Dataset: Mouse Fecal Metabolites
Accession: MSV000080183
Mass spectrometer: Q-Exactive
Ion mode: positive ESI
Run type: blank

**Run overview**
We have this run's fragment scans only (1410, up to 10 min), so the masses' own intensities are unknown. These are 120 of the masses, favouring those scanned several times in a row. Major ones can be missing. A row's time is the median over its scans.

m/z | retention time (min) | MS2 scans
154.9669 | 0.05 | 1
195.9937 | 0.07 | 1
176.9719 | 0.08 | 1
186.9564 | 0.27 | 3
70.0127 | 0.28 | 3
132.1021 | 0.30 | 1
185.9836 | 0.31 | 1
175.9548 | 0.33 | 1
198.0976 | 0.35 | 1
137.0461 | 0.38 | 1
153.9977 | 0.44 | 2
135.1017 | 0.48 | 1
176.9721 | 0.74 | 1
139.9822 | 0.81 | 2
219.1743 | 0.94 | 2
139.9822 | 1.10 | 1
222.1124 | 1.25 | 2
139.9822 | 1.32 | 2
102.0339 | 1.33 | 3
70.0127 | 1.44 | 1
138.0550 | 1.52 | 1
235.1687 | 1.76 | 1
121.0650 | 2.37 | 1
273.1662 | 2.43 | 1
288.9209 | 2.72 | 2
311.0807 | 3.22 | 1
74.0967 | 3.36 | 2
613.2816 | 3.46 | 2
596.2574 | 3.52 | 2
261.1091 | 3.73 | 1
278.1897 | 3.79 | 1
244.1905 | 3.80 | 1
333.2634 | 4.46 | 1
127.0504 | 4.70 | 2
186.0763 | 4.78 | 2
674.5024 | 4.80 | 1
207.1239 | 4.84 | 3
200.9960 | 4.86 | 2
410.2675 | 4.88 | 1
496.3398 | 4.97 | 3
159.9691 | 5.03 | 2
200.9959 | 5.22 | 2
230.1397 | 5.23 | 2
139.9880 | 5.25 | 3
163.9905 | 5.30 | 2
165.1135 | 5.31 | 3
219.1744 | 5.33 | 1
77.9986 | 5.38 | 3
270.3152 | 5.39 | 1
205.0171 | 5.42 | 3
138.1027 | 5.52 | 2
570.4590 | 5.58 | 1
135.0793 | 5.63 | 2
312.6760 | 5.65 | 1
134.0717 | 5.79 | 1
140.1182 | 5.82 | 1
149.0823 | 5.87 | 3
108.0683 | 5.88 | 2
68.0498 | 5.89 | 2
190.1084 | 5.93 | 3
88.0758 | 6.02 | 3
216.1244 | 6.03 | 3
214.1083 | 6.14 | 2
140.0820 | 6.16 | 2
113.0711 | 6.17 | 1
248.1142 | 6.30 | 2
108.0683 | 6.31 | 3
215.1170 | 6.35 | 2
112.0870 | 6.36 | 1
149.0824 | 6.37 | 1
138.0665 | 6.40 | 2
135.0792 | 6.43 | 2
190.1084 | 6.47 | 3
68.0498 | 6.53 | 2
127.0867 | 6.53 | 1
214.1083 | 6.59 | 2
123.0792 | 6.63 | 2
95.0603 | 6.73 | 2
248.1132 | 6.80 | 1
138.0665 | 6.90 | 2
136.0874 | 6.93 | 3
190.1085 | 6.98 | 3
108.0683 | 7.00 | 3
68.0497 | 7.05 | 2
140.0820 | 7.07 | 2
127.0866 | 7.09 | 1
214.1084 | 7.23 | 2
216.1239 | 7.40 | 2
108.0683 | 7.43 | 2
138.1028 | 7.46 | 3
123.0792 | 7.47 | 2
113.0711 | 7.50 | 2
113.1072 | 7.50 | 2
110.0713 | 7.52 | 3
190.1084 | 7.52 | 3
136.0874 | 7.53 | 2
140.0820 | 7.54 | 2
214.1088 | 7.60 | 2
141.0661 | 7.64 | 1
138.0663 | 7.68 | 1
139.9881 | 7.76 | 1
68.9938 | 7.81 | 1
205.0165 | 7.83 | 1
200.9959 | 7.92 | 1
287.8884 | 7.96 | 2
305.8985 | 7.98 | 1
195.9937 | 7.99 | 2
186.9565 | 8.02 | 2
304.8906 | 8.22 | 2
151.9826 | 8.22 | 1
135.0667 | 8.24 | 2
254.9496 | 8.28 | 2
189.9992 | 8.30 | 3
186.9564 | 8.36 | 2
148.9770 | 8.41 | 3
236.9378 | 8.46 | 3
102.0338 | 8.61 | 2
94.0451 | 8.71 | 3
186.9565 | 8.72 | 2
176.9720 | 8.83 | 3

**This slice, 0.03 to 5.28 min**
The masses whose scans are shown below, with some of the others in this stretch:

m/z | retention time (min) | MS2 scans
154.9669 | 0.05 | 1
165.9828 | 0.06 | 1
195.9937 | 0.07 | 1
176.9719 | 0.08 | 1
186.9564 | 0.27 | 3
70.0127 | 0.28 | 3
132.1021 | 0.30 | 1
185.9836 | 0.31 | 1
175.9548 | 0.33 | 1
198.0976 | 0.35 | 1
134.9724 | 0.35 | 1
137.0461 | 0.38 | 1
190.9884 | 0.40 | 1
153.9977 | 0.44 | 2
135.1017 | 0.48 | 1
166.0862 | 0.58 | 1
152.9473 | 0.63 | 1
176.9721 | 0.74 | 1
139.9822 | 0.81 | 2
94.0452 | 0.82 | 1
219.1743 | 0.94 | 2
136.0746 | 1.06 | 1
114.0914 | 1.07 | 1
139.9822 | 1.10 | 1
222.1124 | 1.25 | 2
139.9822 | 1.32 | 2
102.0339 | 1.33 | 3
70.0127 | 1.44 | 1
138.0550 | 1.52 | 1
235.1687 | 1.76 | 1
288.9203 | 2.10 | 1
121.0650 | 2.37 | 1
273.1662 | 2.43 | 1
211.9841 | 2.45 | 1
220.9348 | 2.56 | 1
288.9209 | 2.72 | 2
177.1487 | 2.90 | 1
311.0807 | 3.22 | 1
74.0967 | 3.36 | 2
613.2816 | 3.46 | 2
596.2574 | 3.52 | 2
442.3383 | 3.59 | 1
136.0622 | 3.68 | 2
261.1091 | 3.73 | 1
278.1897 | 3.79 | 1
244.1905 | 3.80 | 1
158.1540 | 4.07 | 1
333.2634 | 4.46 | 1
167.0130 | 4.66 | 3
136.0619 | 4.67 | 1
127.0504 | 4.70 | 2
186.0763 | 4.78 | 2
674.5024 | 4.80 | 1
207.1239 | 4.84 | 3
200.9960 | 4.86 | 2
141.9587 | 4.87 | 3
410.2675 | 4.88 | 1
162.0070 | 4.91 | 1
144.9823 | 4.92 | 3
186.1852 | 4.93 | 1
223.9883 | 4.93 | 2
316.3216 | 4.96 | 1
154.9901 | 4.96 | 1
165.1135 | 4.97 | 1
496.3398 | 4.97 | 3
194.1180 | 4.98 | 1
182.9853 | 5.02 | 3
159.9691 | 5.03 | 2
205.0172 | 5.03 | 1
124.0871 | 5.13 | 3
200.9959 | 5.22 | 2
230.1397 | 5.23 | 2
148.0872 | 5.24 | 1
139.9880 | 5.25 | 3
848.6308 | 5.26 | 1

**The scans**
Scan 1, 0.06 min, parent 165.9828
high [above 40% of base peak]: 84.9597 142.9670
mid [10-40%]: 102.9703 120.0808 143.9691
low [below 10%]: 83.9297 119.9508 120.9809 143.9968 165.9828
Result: Reads as inorganic or metal-containing ion. Estimated probability 0.80.

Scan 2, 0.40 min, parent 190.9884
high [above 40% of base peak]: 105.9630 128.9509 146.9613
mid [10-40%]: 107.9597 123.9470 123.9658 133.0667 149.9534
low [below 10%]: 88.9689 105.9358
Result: Reads as inorganic or metal-containing ion. Estimated probability 0.80.

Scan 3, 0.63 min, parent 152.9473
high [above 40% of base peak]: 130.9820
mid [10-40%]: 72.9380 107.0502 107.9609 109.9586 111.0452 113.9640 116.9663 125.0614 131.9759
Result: No annotation.

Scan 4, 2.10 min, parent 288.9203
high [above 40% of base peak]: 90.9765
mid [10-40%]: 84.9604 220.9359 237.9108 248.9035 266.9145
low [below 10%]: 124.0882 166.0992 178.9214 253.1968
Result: Reads as inorganic or metal-containing ion. Estimated probability 0.80.

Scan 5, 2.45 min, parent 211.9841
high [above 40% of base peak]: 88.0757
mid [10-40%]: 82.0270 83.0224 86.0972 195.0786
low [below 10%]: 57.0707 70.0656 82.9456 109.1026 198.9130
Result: Unknown.

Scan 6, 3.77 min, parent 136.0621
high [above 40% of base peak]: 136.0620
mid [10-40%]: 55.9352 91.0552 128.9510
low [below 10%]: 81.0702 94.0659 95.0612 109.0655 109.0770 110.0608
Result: Ion formula probably C5H6N5+.

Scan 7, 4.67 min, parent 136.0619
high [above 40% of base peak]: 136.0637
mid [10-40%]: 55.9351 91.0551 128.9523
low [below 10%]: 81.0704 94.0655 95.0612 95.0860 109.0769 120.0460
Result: Ion formula probably C5H6N5+.

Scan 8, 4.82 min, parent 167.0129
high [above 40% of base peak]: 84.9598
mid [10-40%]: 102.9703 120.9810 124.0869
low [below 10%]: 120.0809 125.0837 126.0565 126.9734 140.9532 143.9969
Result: Reads as inorganic or metal-containing ion. Estimated probability 0.80.

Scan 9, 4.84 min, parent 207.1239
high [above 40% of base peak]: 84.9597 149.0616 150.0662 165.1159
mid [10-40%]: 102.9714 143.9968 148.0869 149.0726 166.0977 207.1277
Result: The ion is C10H15N4O+. A better scan would help confirm this. Some main peaks are unassigned, so the spectrum may be mixed.

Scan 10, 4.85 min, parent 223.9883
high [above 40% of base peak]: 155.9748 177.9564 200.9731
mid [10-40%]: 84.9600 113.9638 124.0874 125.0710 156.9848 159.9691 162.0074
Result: Reads as inorganic or metal-containing ion. Estimated probability 0.80.

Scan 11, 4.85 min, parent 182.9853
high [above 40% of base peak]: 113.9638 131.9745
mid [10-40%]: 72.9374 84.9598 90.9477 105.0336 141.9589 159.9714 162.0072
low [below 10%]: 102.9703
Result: Reads as inorganic or metal-containing ion. Estimated probability 0.80.

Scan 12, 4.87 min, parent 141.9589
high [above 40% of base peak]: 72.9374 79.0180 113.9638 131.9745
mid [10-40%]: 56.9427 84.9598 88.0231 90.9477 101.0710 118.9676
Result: Reads as inorganic or metal-containing ion. Estimated probability 0.80.

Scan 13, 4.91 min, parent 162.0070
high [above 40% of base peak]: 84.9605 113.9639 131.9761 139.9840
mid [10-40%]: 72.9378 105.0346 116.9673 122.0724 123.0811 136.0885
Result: No annotation.

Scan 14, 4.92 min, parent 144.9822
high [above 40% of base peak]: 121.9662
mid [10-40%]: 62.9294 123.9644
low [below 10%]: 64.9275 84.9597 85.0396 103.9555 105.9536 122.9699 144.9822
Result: Reads as inorganic or metal-containing ion. Estimated probability 0.80.

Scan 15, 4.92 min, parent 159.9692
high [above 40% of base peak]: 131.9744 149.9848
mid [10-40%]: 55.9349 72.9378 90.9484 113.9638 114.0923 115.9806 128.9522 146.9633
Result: Reads as inorganic or metal-containing ion. Estimated probability 0.80.

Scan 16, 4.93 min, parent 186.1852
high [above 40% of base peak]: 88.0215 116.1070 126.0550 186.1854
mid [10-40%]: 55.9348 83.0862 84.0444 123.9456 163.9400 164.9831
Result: Ion formula probably C11H24NO+. Some main peaks are unassigned, so the spectrum may be mixed.

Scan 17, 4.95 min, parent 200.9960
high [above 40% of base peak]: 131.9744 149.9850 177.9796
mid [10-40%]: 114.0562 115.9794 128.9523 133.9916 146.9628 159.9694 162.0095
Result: Reads as inorganic or metal-containing ion. Estimated probability 0.80.

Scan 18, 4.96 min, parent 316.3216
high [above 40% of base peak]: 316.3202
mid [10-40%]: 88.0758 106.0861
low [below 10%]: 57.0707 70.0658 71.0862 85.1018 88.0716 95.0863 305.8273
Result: Ion formula probably C19H42NO2+. Estimated probability 0.79.
Peak assignments: 57.0707 C4H9+; 70.0658 C4H8N+; 71.0862 C5H11+; 85.1018 C6H13+; 88.0758 C4H10NO+; 95.0863 C7H11+; 106.0861 C4H12NO2+; 316.3202 C19H42NO2+ precursor

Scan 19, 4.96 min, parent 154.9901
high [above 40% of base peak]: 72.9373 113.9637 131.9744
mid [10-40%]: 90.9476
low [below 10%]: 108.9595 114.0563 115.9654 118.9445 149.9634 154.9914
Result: Reads as inorganic or metal-containing ion. Estimated probability 0.80.

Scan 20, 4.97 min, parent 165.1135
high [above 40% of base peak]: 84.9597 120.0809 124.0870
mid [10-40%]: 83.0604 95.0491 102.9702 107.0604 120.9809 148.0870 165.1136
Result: The ion is C8H13N4+. This ion alone may not settle the call.

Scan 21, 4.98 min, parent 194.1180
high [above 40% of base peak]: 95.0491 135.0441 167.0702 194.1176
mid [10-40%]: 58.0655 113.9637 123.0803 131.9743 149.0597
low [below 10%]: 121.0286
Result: Ion C11H16NO2+, likely [M+H]+ of C11H15NO2; structure open. Estimated probability 0.75.
Peak assignments: 58.0655 C3H8N+; 95.0491 C6H7O+ (C5H9NO lost); 121.0286 C7H5O2+ (C4H11N lost); 123.0803 C8H11O+ (C3H5NO lost); 135.0441 C8H7O2+ (C3H9N lost); 149.0597 C9H9O2+ (C2H7N lost); 194.1176 C11H16NO2+ precursor

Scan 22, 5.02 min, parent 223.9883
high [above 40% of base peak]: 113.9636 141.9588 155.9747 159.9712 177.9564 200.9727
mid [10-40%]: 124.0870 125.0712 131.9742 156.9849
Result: Reads as inorganic or metal-containing ion. Estimated probability 0.80.

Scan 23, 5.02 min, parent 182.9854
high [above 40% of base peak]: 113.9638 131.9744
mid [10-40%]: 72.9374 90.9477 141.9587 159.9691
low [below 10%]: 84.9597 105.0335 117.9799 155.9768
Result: Reads as inorganic or metal-containing ion. Estimated probability 0.80.

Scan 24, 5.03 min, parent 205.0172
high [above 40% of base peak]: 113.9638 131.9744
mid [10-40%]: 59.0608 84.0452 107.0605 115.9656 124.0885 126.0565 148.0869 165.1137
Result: Reads as inorganic or metal-containing ion. A better scan would help confirm this. Estimated probability 0.75.

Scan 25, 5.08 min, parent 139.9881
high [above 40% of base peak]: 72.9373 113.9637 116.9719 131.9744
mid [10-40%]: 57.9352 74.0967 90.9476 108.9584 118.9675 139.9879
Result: Reads as inorganic or metal-containing ion. Estimated probability 0.80.

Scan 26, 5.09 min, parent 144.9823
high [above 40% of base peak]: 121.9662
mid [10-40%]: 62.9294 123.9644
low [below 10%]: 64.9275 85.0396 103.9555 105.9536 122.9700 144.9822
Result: Reads as inorganic or metal-containing ion. Estimated probability 0.80.

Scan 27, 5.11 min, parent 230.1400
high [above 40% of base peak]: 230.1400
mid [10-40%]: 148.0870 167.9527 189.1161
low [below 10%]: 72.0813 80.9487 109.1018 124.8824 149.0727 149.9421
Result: The ion is C12H16N5+. This ion alone may not settle the call.

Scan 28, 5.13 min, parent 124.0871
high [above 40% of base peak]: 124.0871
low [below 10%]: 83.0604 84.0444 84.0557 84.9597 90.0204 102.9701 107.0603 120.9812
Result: The ion is C6H10N3+. A better scan would help confirm this.

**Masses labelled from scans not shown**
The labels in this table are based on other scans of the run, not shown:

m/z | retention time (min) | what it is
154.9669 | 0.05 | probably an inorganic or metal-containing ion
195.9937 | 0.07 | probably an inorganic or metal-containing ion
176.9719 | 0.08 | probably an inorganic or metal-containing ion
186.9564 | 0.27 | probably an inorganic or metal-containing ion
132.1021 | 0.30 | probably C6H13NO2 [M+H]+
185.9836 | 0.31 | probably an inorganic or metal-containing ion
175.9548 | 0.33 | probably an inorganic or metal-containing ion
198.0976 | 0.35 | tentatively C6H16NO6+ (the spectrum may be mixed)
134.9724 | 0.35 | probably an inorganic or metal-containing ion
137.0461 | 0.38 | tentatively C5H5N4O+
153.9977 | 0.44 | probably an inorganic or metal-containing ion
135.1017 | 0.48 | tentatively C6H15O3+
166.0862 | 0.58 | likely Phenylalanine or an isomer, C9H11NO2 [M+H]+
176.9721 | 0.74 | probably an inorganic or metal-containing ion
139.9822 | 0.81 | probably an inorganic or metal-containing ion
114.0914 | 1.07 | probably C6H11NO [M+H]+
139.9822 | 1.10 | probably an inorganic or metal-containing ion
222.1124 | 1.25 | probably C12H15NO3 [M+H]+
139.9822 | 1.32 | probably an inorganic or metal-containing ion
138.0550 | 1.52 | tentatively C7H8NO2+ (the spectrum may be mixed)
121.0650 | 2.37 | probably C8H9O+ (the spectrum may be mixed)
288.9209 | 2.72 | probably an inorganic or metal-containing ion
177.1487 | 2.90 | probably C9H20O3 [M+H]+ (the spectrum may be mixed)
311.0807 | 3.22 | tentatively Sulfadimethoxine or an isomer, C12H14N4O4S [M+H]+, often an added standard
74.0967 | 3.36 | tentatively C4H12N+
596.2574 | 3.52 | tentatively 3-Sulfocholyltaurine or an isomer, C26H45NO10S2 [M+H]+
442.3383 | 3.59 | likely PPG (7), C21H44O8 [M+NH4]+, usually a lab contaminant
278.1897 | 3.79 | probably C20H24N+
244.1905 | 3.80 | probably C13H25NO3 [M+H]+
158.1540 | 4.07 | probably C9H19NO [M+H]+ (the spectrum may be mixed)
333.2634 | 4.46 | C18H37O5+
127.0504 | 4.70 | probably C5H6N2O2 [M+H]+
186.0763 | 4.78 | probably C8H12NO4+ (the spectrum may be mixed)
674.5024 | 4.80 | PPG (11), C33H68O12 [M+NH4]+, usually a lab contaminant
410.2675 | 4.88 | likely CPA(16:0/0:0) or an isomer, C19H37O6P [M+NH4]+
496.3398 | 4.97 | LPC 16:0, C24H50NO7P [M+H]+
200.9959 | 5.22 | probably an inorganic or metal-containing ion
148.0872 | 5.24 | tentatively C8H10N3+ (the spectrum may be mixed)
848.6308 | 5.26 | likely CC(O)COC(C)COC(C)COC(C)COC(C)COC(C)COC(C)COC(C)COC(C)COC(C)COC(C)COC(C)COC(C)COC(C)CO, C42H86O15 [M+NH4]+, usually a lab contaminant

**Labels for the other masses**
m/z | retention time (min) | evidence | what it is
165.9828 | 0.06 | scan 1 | probably an inorganic or metal-containing ion
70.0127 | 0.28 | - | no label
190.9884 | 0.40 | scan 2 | probably an inorganic or metal-containing ion
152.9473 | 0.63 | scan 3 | no label
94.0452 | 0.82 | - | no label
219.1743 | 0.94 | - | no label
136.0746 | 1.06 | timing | probably [M+Na]+ of the molecule that gives 114.0914 (C6H11NO)
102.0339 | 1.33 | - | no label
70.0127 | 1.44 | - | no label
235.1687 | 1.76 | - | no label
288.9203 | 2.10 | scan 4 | probably an inorganic or metal-containing ion
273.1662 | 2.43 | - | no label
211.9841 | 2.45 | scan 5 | no label
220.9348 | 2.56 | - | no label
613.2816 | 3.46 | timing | probably [M+NH4]+ of the molecule that gives 596.2574 (tentatively 3-Sulfocholyltaurine or an isomer)
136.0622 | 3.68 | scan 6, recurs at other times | tentatively C5H6N5+ (perhaps background, or a peak's tail)
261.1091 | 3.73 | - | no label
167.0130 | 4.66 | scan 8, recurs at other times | probably an inorganic or metal-containing ion (perhaps background, or a peak's tail)
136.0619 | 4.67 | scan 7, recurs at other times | tentatively C5H6N5+ (perhaps background, or a peak's tail)
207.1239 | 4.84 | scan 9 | probably C10H15N4O+ (the spectrum may be mixed)
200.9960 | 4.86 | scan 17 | probably an inorganic or metal-containing ion
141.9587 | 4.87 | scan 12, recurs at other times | probably an inorganic or metal-containing ion (perhaps background, or a peak's tail)
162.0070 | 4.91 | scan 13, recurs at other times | no label (perhaps background, or a peak's tail)
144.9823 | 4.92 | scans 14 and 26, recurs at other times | probably an inorganic or metal-containing ion (perhaps background, or a peak's tail)
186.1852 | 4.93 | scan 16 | tentatively C11H24NO+ (the spectrum may be mixed)
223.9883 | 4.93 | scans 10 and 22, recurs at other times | probably an inorganic or metal-containing ion (perhaps background, or a peak's tail)
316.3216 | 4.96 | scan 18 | tentatively C19H42NO2+
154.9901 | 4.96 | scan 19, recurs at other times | probably an inorganic or metal-containing ion (perhaps background, or a peak's tail)
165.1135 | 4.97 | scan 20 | probably C8H13N4+
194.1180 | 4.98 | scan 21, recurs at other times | probably C11H15NO2 [M+H]+ (perhaps background, or a peak's tail)
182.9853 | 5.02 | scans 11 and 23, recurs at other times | probably an inorganic or metal-containing ion (perhaps background, or a peak's tail)
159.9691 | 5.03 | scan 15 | probably an inorganic or metal-containing ion
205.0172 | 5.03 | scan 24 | probably an inorganic or metal-containing ion
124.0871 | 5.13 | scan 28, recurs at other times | probably C6H10N3+ (perhaps background, or a peak's tail)
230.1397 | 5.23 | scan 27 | probably C12H16N5+
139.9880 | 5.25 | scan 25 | probably an inorganic or metal-containing ion

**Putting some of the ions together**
- At 1.07 min, 2 masses probably come from one molecule, C6H11NO: 114.0914 [M+H]+ and 136.0746 [M+Na]+.
- At 3.52 min, 2 masses probably come from one molecule, tentatively 3-Sulfocholyltaurine or an isomer (C26H45NO10S2): 596.2574 [M+H]+ and 613.2816 [M+NH4]+.